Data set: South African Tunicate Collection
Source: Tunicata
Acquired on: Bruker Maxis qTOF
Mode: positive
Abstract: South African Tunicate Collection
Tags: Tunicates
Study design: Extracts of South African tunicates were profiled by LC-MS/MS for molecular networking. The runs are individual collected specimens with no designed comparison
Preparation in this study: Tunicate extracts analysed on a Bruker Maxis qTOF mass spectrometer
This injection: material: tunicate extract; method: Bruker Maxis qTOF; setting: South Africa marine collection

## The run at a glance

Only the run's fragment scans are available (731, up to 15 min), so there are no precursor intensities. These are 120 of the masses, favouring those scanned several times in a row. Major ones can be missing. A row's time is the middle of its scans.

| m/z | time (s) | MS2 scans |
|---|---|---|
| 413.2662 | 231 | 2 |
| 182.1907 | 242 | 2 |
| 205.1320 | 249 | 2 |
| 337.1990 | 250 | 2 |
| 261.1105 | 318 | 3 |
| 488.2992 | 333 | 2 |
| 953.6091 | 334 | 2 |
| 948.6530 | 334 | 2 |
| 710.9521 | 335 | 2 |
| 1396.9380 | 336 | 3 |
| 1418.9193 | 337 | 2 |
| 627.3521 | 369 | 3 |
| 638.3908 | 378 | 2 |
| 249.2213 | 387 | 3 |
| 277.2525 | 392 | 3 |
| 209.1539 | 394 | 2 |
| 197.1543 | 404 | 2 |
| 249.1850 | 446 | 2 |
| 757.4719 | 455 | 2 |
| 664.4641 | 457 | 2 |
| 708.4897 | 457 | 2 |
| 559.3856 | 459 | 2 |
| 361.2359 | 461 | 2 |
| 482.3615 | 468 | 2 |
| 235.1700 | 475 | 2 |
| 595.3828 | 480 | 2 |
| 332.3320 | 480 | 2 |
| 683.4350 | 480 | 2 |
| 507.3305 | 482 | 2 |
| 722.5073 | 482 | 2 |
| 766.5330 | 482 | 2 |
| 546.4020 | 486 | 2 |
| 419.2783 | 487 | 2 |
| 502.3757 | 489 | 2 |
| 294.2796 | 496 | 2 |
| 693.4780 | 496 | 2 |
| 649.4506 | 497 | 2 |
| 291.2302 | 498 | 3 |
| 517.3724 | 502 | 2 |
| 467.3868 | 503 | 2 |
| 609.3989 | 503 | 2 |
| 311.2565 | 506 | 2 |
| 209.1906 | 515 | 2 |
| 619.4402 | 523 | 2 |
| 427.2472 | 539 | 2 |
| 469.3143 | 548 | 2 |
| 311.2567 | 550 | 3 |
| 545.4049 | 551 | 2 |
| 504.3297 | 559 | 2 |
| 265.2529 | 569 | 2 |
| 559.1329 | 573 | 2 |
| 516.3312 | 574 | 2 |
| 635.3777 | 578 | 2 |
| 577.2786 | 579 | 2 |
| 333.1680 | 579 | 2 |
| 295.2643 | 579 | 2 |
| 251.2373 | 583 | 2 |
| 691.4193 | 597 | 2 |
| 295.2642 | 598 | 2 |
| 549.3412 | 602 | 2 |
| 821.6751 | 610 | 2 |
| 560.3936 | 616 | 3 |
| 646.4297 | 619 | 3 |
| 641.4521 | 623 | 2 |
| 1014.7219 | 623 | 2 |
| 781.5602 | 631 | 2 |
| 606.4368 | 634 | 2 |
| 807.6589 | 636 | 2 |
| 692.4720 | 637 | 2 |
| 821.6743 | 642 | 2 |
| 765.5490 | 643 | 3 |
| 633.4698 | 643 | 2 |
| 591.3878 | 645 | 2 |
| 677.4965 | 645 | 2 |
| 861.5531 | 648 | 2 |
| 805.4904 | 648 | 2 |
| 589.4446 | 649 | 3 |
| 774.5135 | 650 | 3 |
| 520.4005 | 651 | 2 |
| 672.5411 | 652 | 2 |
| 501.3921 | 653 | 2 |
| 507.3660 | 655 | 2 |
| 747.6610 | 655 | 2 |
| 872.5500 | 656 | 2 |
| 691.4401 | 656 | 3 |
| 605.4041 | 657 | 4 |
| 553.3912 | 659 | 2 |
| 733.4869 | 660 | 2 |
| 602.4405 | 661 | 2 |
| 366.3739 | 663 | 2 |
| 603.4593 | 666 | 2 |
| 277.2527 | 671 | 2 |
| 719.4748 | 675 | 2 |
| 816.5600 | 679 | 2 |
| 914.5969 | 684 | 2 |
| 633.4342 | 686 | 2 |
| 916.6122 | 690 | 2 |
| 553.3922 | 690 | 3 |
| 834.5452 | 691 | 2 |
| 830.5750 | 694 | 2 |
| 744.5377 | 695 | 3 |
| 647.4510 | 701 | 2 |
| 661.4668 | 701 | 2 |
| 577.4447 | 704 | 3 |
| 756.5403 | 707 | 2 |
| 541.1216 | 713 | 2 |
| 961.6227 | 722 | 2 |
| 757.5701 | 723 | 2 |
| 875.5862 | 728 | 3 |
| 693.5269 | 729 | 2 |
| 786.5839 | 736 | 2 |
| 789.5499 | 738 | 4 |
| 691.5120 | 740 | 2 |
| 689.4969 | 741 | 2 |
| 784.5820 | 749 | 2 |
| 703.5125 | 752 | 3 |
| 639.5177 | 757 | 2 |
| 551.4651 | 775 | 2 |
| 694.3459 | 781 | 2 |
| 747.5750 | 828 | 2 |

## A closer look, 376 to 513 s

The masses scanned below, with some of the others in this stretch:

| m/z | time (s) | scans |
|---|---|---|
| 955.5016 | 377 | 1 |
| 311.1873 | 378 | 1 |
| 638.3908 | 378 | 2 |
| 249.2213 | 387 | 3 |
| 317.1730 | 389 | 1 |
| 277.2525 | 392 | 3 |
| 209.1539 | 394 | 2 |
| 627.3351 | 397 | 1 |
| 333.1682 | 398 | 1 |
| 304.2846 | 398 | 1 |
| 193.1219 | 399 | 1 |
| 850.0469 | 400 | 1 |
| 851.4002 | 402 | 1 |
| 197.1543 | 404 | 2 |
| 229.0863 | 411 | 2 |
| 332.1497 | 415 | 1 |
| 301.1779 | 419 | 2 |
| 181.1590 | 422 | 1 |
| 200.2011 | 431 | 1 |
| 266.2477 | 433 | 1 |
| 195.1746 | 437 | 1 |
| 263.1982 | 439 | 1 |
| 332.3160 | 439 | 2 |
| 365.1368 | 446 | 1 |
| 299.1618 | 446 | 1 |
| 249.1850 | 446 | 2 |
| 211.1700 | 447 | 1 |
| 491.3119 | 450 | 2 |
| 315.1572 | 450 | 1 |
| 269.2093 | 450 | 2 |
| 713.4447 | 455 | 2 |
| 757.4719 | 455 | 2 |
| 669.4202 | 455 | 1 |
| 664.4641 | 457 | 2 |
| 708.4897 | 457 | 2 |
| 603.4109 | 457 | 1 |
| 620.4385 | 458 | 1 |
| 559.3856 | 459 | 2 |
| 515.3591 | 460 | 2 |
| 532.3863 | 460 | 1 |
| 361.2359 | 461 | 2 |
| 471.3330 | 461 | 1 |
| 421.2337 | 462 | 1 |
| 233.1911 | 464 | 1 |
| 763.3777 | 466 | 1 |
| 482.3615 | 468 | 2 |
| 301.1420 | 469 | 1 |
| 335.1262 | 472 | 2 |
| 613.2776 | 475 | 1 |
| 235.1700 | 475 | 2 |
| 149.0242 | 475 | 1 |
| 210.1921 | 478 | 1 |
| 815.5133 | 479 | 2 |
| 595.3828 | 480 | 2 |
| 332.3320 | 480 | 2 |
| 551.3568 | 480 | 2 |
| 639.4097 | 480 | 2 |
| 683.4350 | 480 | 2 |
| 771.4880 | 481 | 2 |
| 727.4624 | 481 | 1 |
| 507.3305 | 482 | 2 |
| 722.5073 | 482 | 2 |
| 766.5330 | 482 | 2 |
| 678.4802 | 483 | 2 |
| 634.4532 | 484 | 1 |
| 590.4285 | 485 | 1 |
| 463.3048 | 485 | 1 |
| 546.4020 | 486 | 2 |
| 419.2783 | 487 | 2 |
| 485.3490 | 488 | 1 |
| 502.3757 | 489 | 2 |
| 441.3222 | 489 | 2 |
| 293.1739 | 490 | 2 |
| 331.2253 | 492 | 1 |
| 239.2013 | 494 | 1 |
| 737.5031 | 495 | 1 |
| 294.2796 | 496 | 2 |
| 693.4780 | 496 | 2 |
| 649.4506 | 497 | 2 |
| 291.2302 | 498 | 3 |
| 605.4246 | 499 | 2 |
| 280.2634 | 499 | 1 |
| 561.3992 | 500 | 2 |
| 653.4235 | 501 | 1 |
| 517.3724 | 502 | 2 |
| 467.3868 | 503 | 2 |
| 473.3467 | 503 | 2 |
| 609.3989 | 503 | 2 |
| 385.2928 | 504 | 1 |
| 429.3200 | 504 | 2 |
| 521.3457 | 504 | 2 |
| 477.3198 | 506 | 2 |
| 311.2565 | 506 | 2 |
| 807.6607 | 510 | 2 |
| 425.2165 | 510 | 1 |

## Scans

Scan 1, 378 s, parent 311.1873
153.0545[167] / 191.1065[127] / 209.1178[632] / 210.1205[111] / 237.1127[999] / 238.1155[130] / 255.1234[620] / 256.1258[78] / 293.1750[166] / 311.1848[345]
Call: Tentative composition C17H27O5+. (p = 0.74).
Assigned peaks: m/z 153.0545 C8H9O3+; m/z 191.1065 C12H15O2+; m/z 209.1178 C12H17O3+; m/z 237.1127 C13H17O4+; m/z 255.1234 C13H19O5+; m/z 293.1750 C17H25O4+; m/z 311.1848 precursor

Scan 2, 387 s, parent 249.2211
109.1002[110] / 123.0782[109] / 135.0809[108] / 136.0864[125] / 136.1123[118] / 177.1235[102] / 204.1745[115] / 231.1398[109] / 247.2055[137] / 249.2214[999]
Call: Tentative composition C17H29O+.

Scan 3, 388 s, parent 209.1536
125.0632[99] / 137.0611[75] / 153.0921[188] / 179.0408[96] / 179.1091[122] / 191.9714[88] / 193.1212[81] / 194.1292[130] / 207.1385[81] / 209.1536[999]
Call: Likely formula C13H20O2 ([M+H]+, ion C13H21O2+).

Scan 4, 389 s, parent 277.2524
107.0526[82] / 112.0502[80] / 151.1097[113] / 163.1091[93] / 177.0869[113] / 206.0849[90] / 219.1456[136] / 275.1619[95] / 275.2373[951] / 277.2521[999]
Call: Composition C19H33O+; not identified further. This scan alone may not settle the call.

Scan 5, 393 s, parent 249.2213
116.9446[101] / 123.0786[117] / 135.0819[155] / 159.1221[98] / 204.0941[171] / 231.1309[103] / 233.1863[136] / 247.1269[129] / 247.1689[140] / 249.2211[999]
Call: Tentative composition C17H29O+. This scan alone may not settle the call.

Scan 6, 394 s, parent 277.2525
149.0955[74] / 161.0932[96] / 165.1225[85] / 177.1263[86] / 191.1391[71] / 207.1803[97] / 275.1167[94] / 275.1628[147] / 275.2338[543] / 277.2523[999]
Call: Tentative composition C19H33O+. This scan alone may not settle the call.

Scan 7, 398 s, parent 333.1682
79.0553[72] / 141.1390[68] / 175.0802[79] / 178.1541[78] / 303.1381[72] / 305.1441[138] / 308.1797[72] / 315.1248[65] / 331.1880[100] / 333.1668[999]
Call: Tentative composition C17H26NaO5+. This scan alone may not settle the call.

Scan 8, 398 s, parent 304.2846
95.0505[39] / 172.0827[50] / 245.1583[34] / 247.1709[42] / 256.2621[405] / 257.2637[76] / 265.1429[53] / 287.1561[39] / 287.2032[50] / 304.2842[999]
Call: Tentative composition C17H38NO3+. (p = 0.70).
Assigned peaks: m/z 95.0505 C6H7O+; m/z 256.2621 C16H34NO+; m/z 304.2842 precursor

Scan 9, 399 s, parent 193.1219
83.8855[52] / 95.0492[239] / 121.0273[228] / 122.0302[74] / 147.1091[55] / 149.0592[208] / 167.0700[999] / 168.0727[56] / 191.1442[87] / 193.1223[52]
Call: Likely formula C12H16O2 ([M+H]+, ion C12H17O2+). Some main peaks are unassigned, so the spectrum may be mixed.

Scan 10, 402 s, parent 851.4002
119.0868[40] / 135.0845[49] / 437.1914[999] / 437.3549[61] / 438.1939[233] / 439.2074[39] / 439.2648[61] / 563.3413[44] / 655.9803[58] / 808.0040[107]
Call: Tentative composition C48H60NaO12+. (p = 0.79).
Assigned peaks: m/z 119.0868 C9H11+

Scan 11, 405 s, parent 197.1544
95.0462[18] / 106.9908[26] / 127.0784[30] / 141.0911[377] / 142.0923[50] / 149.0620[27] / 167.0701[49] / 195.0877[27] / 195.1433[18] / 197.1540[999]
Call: Likely formula C12H20O2 ([M+H]+, ion C12H21O2+). (p = 0.80).
Assigned peaks: m/z 141.0911 C8H13O2+; m/z 197.1540 precursor

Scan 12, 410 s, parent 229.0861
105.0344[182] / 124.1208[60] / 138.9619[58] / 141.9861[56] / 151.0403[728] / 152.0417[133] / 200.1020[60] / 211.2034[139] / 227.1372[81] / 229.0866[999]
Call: Likely formula C14H12O3 ([M+H]+, ion C14H13O3+). (p = 0.89). Likely class: Benzene and substituted derivatives.
Assigned peaks: m/z 105.0344 C7H5O+; m/z 151.0403 C8H7O3+; m/z 229.0866 precursor
Chance of each structure for C14H12O3 [M+H]+: oxybenzone, COc1ccc(C(=O)c2ccccc2)c(O)c1, p=34%; something else, p=66%

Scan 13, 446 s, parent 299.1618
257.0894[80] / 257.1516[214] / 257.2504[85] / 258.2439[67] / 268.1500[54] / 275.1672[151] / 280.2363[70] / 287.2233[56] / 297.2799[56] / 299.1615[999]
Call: Tentative composition C17H24NaO3+.

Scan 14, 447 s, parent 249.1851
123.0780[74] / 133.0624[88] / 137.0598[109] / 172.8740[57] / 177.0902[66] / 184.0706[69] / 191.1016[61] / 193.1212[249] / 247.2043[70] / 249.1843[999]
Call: Likely formula C16H24O2 ([M+H]+, ion C16H25O2+).

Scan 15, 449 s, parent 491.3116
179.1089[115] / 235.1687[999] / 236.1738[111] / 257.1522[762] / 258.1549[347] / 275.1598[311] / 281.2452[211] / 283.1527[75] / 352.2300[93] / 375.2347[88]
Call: [2M+Na]+ of C15H22O2; best candidate, uncertain: 3,5-Ditert-butyl-4-hydroxybenzaldehyde, CC(C)(C)c1cc(C=O)cc(C(C)(C)C)c1O. This ion alone may not settle the call. (p = 0.57).
Assigned peaks: m/z 281.2452 C16H34NaO2+

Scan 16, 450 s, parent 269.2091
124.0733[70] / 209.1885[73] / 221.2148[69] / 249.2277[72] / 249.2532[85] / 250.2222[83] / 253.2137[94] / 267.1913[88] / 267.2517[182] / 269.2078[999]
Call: Mass differences fit C2H4O2 to 209.1885. Formula: undetermined. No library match.

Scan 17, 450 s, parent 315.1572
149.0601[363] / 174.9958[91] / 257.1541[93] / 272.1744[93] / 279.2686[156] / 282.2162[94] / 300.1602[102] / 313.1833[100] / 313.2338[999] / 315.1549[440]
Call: Tentative composition C19H23O4+. The call may need more than this one scan.

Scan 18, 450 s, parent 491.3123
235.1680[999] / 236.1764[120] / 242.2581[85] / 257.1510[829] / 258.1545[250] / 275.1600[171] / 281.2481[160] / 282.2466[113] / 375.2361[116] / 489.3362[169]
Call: Likely 3,5-Ditert-butyl-4-hydroxybenzaldehyde, CC(C)(C)c1cc(C=O)cc(C(C)(C)C)c1O (C15H22O2, [2M+Na]+). This ion alone may not settle the call. (p = 0.73).
Assigned peaks: m/z 257.1510 C15H22NaO2+; m/z 275.1600 C15H24NaO3+; m/z 281.2481 C18H33O2+

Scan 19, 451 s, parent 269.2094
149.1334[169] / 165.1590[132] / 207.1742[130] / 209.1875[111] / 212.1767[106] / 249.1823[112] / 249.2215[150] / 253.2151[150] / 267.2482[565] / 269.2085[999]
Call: Mass differences fit C2H4O2 to 209.1875. Formula: undetermined. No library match.

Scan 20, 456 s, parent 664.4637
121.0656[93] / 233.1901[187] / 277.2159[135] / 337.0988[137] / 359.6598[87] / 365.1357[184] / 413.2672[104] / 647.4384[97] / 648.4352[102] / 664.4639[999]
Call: Mass differences fit NH3 to 647.4384. Candidate ion formulas, none certain: C40H62N3O5+, score 0.08. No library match.

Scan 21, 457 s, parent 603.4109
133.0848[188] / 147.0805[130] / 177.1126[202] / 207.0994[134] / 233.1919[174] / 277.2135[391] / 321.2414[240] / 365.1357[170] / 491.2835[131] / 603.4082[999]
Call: Composition C32H59O10+; not identified further. This ion alone may not settle the call.

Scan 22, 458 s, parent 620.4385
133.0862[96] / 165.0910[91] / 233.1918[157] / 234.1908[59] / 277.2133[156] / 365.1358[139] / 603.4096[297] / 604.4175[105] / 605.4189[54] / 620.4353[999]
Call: [M+NH4]+ of C32H58O10; best candidate, uncertain: Igepal CA, CC(C)(C)CC(C)(C)c1ccc(OCCOCCOCCOCCOCCOCCOCCOCCOCCO)cc1. (p = 0.53). Likely class: Benzene and substituted derivatives.
Assigned peaks: m/z 133.0862 C6H13O3+; m/z 165.0910 C10H13O2+; m/z 233.1918 C16H25O+; m/z 603.4096 C32H59O10+; m/z 620.4353 precursor
Chance of each structure for C32H58O10 [M+NH4]+: Igepal CA, CC(C)(C)CC(C)(C)c1ccc(OCCOCCOCCOCCOCCOCCOCCOCCOCCO)cc1, p=53%; CCCCCCCCc1ccc(OCCOCCOCCOCCOCCOCCOCCOCCOCCO)cc1, p=13%; something else, p=34%

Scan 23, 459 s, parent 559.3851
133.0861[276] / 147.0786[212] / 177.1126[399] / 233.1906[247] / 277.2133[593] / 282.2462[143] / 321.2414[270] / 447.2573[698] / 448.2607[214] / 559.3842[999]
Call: Likely formula C30H54O9 ([M+H]+, ion C30H55O9+). (p = 0.89).
Assigned peaks: m/z 133.0861 C6H13O3+; m/z 177.1126 C8H17O4+; m/z 233.1906 C16H25O+; m/z 321.2414 C20H33O3+; m/z 447.2573 C22H39O9+; m/z 559.3842 precursor
Chance of each structure for C30H54O9 [M+H]+: Anapoe-X-114, CC(C)(C)CC(C)(C)c1ccc(OCCOCCOCCOCCOCCOCCOCCOCCO)cc1, p=46%; something else, p=54%

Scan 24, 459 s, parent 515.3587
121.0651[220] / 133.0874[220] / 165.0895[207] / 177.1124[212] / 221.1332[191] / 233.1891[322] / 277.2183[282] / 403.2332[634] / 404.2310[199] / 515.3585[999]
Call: [M+H]+ of C28H50O8; best candidate, uncertain: CC(C)(C)CC(C)(C)c1ccc(OCCOCCOCCOCCOCCOCCOCCO)cc1. (p = 0.60). Likely class: Benzene and substituted derivatives.
Assigned peaks: m/z 121.0651 C8H9O+; m/z 221.1332 C17H17+; m/z 233.1891 C16H25O+; m/z 277.2183 C18H29O2+; m/z 403.2332 C20H35O8+; m/z 515.3585 precursor
Chance of each structure for C28H50O8 [M+H]+: CC(C)(C)CC(C)(C)c1ccc(OCCOCCOCCOCCOCCOCCOCCO)cc1, p=60%; something else, p=40%

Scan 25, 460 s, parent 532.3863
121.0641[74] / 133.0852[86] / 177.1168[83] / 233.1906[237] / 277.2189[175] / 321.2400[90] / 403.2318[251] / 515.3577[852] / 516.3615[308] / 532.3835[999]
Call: Appears at about the same time as scan 24, and together they fit one molecule, C28H50O8, as [M+H]+ there and [M+NH4]+ here. Likely CC(C)(C)CC(C)(C)c1ccc(OCCOCCOCCOCCOCCOCCOCCO)cc1 (C28H50O8, [M+NH4]+). (p = 0.73). Likely class: Benzene and substituted derivatives.
Assigned peaks: m/z 121.0641 C8H9O+; m/z 233.1906 C16H25O+ (*CCOc1ccc(C(C)(C)CC(C)(C)C)cc1); m/z 277.2189 C18H29O2+ (*CCOCCOc1ccc(C(C)(C)CC(C)(C)C)cc1); m/z 403.2318 C20H35O8+ (*c1ccc(OCCOCCOCCOCCOCCOCCOCCO)cc1); m/z 515.3577 C28H51O8+; m/z 532.3835 precursor
Chance of each structure for C28H50O8 [M+NH4]+: CC(C)(C)CC(C)(C)c1ccc(OCCOCCOCCOCCOCCOCCOCCO)cc1, p=73%; CCCCCC(C)(C)c1ccc(OCCOCCOCCOCCOCCOCCOCCO)cc1, p=4%; something else, p=23%

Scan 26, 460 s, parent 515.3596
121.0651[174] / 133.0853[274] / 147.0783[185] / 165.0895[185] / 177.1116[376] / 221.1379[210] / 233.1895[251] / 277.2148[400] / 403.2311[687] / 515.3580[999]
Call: Appears at about the same time as scan 25, and the two masses fit one molecule, C28H50O8, as [M+NH4]+ there and [M+H]+ here. [M+H]+ of C28H50O8; best candidate, uncertain: CC(C)(C)CC(C)(C)c1ccc(OCCOCCOCCOCCOCCOCCOCCO)cc1. (p = 0.60).
Assigned peaks: m/z 121.0651 C8H9O+; m/z 233.1895 C16H25O+; m/z 277.2148 C18H29O2+; m/z 403.2311 C20H35O8+; m/z 515.3580 precursor
Chance of each structure for C28H50O8 [M+H]+: CC(C)(C)CC(C)(C)c1ccc(OCCOCCOCCOCCOCCOCCOCCO)cc1, p=60%; something else, p=40%

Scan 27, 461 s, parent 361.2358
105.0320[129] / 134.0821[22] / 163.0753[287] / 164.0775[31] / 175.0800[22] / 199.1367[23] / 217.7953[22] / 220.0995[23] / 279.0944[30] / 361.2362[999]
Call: Tentative composition C20H34NaO4+. This scan alone may not settle the call. (p = 0.72).
Assigned peaks: m/z 105.0320 C5H6NaO+; m/z 163.0753 C10H11O2+; m/z 361.2362 precursor

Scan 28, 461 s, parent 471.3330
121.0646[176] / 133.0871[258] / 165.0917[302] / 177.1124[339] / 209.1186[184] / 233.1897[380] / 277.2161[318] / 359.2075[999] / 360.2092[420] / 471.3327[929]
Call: [M+H]+ of C26H46O7; best candidate, uncertain: CC(C)(C)CC(C)(C)c1ccc(OCCOCCOCCOCCOCCOCCO)cc1. (p = 0.57). Likely class: Benzene and substituted derivatives.
Assigned peaks: m/z 121.0646 C8H9O+; m/z 165.0917 C10H13O2+; m/z 209.1186 C12H17O3+; m/z 233.1897 C16H25O+; m/z 277.2161 C18H29O2+; m/z 359.2075 C18H31O7+; m/z 471.3327 precursor
Chance of each structure for C26H46O7 [M+H]+: CC(C)(C)CC(C)(C)c1ccc(OCCOCCOCCOCCOCCOCCO)cc1, p=57%; something else, p=43%

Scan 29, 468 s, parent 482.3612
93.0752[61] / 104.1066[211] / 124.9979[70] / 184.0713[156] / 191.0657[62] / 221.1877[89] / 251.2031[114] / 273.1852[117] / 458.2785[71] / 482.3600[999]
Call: Composition C24H53NO6P+; not identified further. This scan alone may not settle the call.

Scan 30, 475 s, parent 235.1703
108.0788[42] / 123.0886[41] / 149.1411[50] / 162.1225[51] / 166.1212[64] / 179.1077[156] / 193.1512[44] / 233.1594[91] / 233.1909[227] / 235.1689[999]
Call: Tentative composition C15H23O2+. This scan alone may not settle the call.

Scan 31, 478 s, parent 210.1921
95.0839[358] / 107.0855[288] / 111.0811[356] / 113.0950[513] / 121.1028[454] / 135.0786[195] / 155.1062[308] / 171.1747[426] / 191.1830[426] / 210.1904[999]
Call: Formula: undetermined. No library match.

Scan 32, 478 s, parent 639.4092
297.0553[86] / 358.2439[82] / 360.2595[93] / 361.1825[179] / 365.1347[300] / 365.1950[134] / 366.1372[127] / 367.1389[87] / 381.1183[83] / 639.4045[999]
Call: Tentative composition C33H60NaO10+. This ion alone may not settle the call.

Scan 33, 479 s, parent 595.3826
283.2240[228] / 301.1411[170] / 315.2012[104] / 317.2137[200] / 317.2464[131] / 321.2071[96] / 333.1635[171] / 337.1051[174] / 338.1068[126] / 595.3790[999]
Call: [M+Na]+ of C31H56O9; best candidate, uncertain: CCCCCCCCCc1ccc(OCCOCCOCCOCCOCCOCCOCCOCCO)cc1. This ion alone may not settle the call. (p = 0.56).
Assigned peaks: m/z 283.2240 C15H32NaO3+; m/z 317.2137 C20H29O3+; m/z 321.2071 C19H29O4+; m/z 595.3790 precursor

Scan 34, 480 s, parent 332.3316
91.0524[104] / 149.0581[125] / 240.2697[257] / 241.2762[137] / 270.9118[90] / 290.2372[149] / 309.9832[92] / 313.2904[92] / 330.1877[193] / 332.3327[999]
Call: Tentatively Benzyl-dimethyl-tetradecylammonium, CCCCCCCCCCCCCC[N+](C)(C)Cc1ccccc1 or a related isomer (C23H42N, [M]+).

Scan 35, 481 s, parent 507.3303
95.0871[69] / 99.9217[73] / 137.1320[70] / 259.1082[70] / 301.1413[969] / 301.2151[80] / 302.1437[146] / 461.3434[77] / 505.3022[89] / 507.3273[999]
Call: Small ions: 95.0871 C7H11+. Formula: undetermined. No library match.

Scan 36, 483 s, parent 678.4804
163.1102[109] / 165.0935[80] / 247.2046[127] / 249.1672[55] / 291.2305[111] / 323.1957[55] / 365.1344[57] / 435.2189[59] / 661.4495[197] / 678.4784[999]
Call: Tentative composition C35H68NO11+.

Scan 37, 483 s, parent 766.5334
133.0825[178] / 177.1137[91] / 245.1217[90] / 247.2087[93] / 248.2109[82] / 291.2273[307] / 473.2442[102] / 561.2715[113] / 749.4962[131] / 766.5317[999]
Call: Tentative composition C39H76NO13+.

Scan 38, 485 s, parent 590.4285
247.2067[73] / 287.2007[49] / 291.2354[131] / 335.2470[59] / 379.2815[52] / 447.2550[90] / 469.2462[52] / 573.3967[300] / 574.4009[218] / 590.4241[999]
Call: Elutes with scan 33, and the two masses fit one molecule, C31H56O9, as [M+Na]+ there and [M+NH4]+ here. That would make the ion C31H60NO9+.
Assigned peaks: m/z 247.2067 C17H27O+; m/z 287.2007 C19H27O2+; m/z 573.3967 C31H57O9+; m/z 590.4241 precursor
Chance of each structure for C31H56O9 [M+NH4]+: CCCCCCCCCc1ccc(OCCOCCOCCOCCOCCOCCOCCOCCO)cc1, p=35%; something else, p=65%

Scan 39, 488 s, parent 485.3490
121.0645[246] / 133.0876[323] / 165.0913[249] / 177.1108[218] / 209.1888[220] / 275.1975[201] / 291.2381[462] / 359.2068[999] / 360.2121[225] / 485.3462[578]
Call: Formula: undetermined. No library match.

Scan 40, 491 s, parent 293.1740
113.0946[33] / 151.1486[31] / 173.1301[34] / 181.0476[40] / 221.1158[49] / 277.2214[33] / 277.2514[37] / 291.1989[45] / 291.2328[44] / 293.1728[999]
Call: Tentative composition C17H25O4+.

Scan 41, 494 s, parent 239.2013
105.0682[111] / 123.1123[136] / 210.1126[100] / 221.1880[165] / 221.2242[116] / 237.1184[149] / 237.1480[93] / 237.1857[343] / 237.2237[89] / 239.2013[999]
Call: Tentative composition C15H27O2+.

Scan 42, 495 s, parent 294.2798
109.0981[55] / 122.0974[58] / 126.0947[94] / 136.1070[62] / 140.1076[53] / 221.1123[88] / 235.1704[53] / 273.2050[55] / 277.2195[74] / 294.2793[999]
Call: Tentative composition C19H36NO+. This scan alone may not settle the call.

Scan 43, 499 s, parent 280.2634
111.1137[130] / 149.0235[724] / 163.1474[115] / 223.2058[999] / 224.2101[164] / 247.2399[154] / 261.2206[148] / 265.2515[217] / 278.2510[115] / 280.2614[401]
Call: Tentative composition C18H34NO+.

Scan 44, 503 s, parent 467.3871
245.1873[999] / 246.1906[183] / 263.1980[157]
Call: Tentative composition C30H52NaO2+. (p = 0.85).
Assigned peaks: m/z 245.1873 C15H26NaO+; m/z 263.1980 C15H28NaO2+

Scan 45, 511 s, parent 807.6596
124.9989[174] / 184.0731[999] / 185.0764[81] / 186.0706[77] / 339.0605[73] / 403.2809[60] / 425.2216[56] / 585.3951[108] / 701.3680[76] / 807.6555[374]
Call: Composition C44H92N2O8P+; not identified further. (p = 1.00). Likely class: Glycerophospholipids.
Assigned peaks: m/z 184.0731 C5H15NO4P+; m/z 807.6555 precursor

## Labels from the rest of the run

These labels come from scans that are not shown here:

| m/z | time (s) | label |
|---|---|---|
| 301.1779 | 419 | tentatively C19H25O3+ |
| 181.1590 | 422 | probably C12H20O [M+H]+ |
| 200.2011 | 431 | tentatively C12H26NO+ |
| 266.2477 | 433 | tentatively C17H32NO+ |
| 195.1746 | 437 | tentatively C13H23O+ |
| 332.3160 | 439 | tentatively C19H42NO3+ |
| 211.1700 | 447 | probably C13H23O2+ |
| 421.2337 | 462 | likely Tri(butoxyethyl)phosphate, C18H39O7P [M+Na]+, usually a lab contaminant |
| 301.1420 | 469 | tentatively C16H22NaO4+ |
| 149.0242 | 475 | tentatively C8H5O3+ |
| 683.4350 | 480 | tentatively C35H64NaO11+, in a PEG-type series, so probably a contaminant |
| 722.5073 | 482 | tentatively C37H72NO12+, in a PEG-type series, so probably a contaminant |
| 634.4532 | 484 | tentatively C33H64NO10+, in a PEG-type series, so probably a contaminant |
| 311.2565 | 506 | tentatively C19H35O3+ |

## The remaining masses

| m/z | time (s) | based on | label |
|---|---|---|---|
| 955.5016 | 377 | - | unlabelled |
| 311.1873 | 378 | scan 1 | tentatively C17H27O5+ |
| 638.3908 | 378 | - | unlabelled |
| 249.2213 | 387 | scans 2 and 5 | tentatively C17H29O+ |
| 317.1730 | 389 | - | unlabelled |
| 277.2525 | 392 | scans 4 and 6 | probably C19H33O+ |
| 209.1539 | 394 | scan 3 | probably C13H20O2 [M+H]+ |
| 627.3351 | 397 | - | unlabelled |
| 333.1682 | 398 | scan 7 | tentatively C17H26NaO5+ |
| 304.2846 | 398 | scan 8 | tentatively C17H38NO3+ |
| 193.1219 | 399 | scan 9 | probably C12H16O2 [M+H]+ (the spectrum may be mixed) |
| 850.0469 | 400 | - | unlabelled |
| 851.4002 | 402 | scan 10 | tentatively C48H60NaO12+ |
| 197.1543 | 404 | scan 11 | probably C12H20O2 [M+H]+ |
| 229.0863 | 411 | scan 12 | probably C14H12O3 [M+H]+ |
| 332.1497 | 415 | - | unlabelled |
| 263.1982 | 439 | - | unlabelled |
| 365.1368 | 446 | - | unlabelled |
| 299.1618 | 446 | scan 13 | tentatively C17H24NaO3+ |
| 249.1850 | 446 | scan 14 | probably C16H24O2 [M+H]+ |
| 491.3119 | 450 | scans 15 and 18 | likely 3,5-Ditert-butyl-4-hydroxybenzaldehyde, C15H22O2 [2M+Na]+, usually a lab contaminant |
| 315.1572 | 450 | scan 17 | tentatively C19H23O4+ |
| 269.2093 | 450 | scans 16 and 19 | unlabelled |
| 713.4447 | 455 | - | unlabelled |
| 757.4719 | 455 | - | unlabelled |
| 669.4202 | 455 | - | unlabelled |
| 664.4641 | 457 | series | likely a PEG-type polymer or detergent, one of a series 44.026 Da apart in neutral mass |
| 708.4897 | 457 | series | likely a PEG-type polymer or detergent, one of a series 44.026 Da apart in neutral mass |
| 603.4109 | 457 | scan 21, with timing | probably [M+H]+ of the molecule that gives 620.4385 (tentatively Igepal CA), usually a lab contaminant |
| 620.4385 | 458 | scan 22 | tentatively Igepal CA, C32H58O10 [M+NH4]+, usually a lab contaminant |
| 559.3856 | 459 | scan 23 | probably C30H54O9 [M+H]+, in a PEG-type series, so probably a contaminant |
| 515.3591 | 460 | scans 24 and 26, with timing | probably [M+H]+ of the molecule that gives 532.3863 (C28H50O8), usually a lab contaminant |
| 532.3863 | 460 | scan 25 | likely CC(C)(C)CC(C)(C)c1ccc(OCCOCCOCCOCCOCCOCCOCCO)cc1, C28H50O8 [M+NH4]+, usually a lab contaminant |
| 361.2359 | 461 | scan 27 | tentatively C20H34NaO4+ |
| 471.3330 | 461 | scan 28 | tentatively CC(C)(C)CC(C)(C)c1ccc(OCCOCCOCCOCCOCCOCCO)cc1, C26H46O7 [M+H]+, usually a lab contaminant |
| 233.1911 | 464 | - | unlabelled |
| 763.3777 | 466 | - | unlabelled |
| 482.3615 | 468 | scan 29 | probably C24H53NO6P+ |
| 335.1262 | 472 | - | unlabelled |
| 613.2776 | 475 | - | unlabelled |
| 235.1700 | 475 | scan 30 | tentatively C15H23O2+ |
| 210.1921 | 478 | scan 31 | unlabelled |
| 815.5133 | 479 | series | likely a PEG-type polymer or detergent, one of a series 44.026 Da apart in neutral mass |
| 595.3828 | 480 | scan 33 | tentatively CCCCCCCCCc1ccc(OCCOCCOCCOCCOCCOCCOCCOCCO)cc1, C31H56O9 [M+Na]+, usually a lab contaminant |
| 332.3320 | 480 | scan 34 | tentatively Benzyl-dimethyl-tetradecylammonium or an isomer, C23H42N [M]+, usually a lab contaminant |
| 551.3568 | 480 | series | likely a PEG-type polymer or detergent, one of a series 44.026 Da apart in neutral mass |
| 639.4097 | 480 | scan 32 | tentatively C33H60NaO10+, in a PEG-type series, so probably a contaminant |
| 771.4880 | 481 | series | likely a PEG-type polymer or detergent, one of a series 44.026 Da apart in neutral mass |
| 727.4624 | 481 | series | likely a PEG-type polymer or detergent, one of a series 44.026 Da apart in neutral mass |
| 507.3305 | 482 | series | likely a PEG-type polymer or detergent, one of a series 44.026 Da apart in neutral mass |
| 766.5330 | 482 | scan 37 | tentatively C39H76NO13+, in a PEG-type series, so probably a contaminant |
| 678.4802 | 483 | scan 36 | tentatively C35H68NO11+, in a PEG-type series, so probably a contaminant |
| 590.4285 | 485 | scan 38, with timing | probably [M+NH4]+ of the molecule that gives 595.3828 (tentatively CCCCCCCCCc1ccc(OCCOCCOCCOCCOCCOCCOCCOCCO)cc1), usually a lab contaminant |
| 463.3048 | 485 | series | likely a PEG-type polymer or detergent, one of a series 44.026 Da apart in neutral mass |
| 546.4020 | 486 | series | likely a PEG-type polymer or detergent, one of a series 44.026 Da apart in neutral mass |
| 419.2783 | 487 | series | likely a PEG-type polymer or detergent, one of a series 44.026 Da apart in neutral mass |
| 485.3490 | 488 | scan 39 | unlabelled |
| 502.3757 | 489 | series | likely a PEG-type polymer or detergent, one of a series 44.026 Da apart in neutral mass |
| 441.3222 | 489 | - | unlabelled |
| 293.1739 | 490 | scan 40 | tentatively C17H25O4+ |
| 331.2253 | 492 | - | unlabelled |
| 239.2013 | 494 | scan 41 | tentatively C15H27O2+ |
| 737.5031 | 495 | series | likely a PEG-type polymer or detergent, one of a series 44.026 Da apart in neutral mass |
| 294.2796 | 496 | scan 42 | tentatively C19H36NO+ |
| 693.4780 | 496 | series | likely a PEG-type polymer or detergent, one of a series 44.026 Da apart in neutral mass |
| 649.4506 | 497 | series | likely a PEG-type polymer or detergent, one of a series 44.026 Da apart in neutral mass |
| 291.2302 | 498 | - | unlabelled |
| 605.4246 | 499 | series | likely a PEG-type polymer or detergent, one of a series 44.026 Da apart in neutral mass |
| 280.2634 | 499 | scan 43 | tentatively C18H34NO+ |
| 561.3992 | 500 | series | likely a PEG-type polymer or detergent, one of a series 44.026 Da apart in neutral mass |
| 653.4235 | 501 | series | likely a PEG-type polymer or detergent, one of a series 44.026 Da apart in neutral mass |
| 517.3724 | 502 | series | likely a PEG-type polymer or detergent, one of a series 44.026 Da apart in neutral mass |
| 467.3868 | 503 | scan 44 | tentatively C30H52NaO2+ |
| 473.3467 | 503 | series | likely a PEG-type polymer or detergent, one of a series 44.026 Da apart in neutral mass |
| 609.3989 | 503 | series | likely a PEG-type polymer or detergent, one of a series 44.026 Da apart in neutral mass |
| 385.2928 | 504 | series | likely a PEG-type polymer or detergent, one of a series 44.026 Da apart in neutral mass |
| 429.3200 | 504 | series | likely a PEG-type polymer or detergent, one of a series 44.026 Da apart in neutral mass |
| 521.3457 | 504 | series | likely a PEG-type polymer or detergent, one of a series 44.026 Da apart in neutral mass |
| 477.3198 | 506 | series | likely a PEG-type polymer or detergent, one of a series 44.026 Da apart in neutral mass |
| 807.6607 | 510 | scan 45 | C44H92N2O8P+ |
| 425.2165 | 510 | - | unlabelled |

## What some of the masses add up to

- At 458 s, 2 masses probably come from one molecule, tentatively Igepal CA (C32H58O10), usually a lab contaminant: 620.4385 [M+NH4]+ and 603.4109 [M+H]+.
- At 460 s, 2 masses probably come from one molecule, likely CC(C)(C)CC(C)(C)c1ccc(OCCOCCOCCOCCOCCOCCOCCO)cc1 (C28H50O8), usually a lab contaminant: 532.3863 [M+NH4]+ and 515.3591 [M+H]+.
- At 480 s, 2 masses probably come from one molecule, tentatively CCCCCCCCCc1ccc(OCCOCCOCCOCCOCCOCCOCCOCCO)cc1 (C31H56O9), usually a lab contaminant: 595.3828 [M+Na]+ and 590.4285 [M+NH4]+.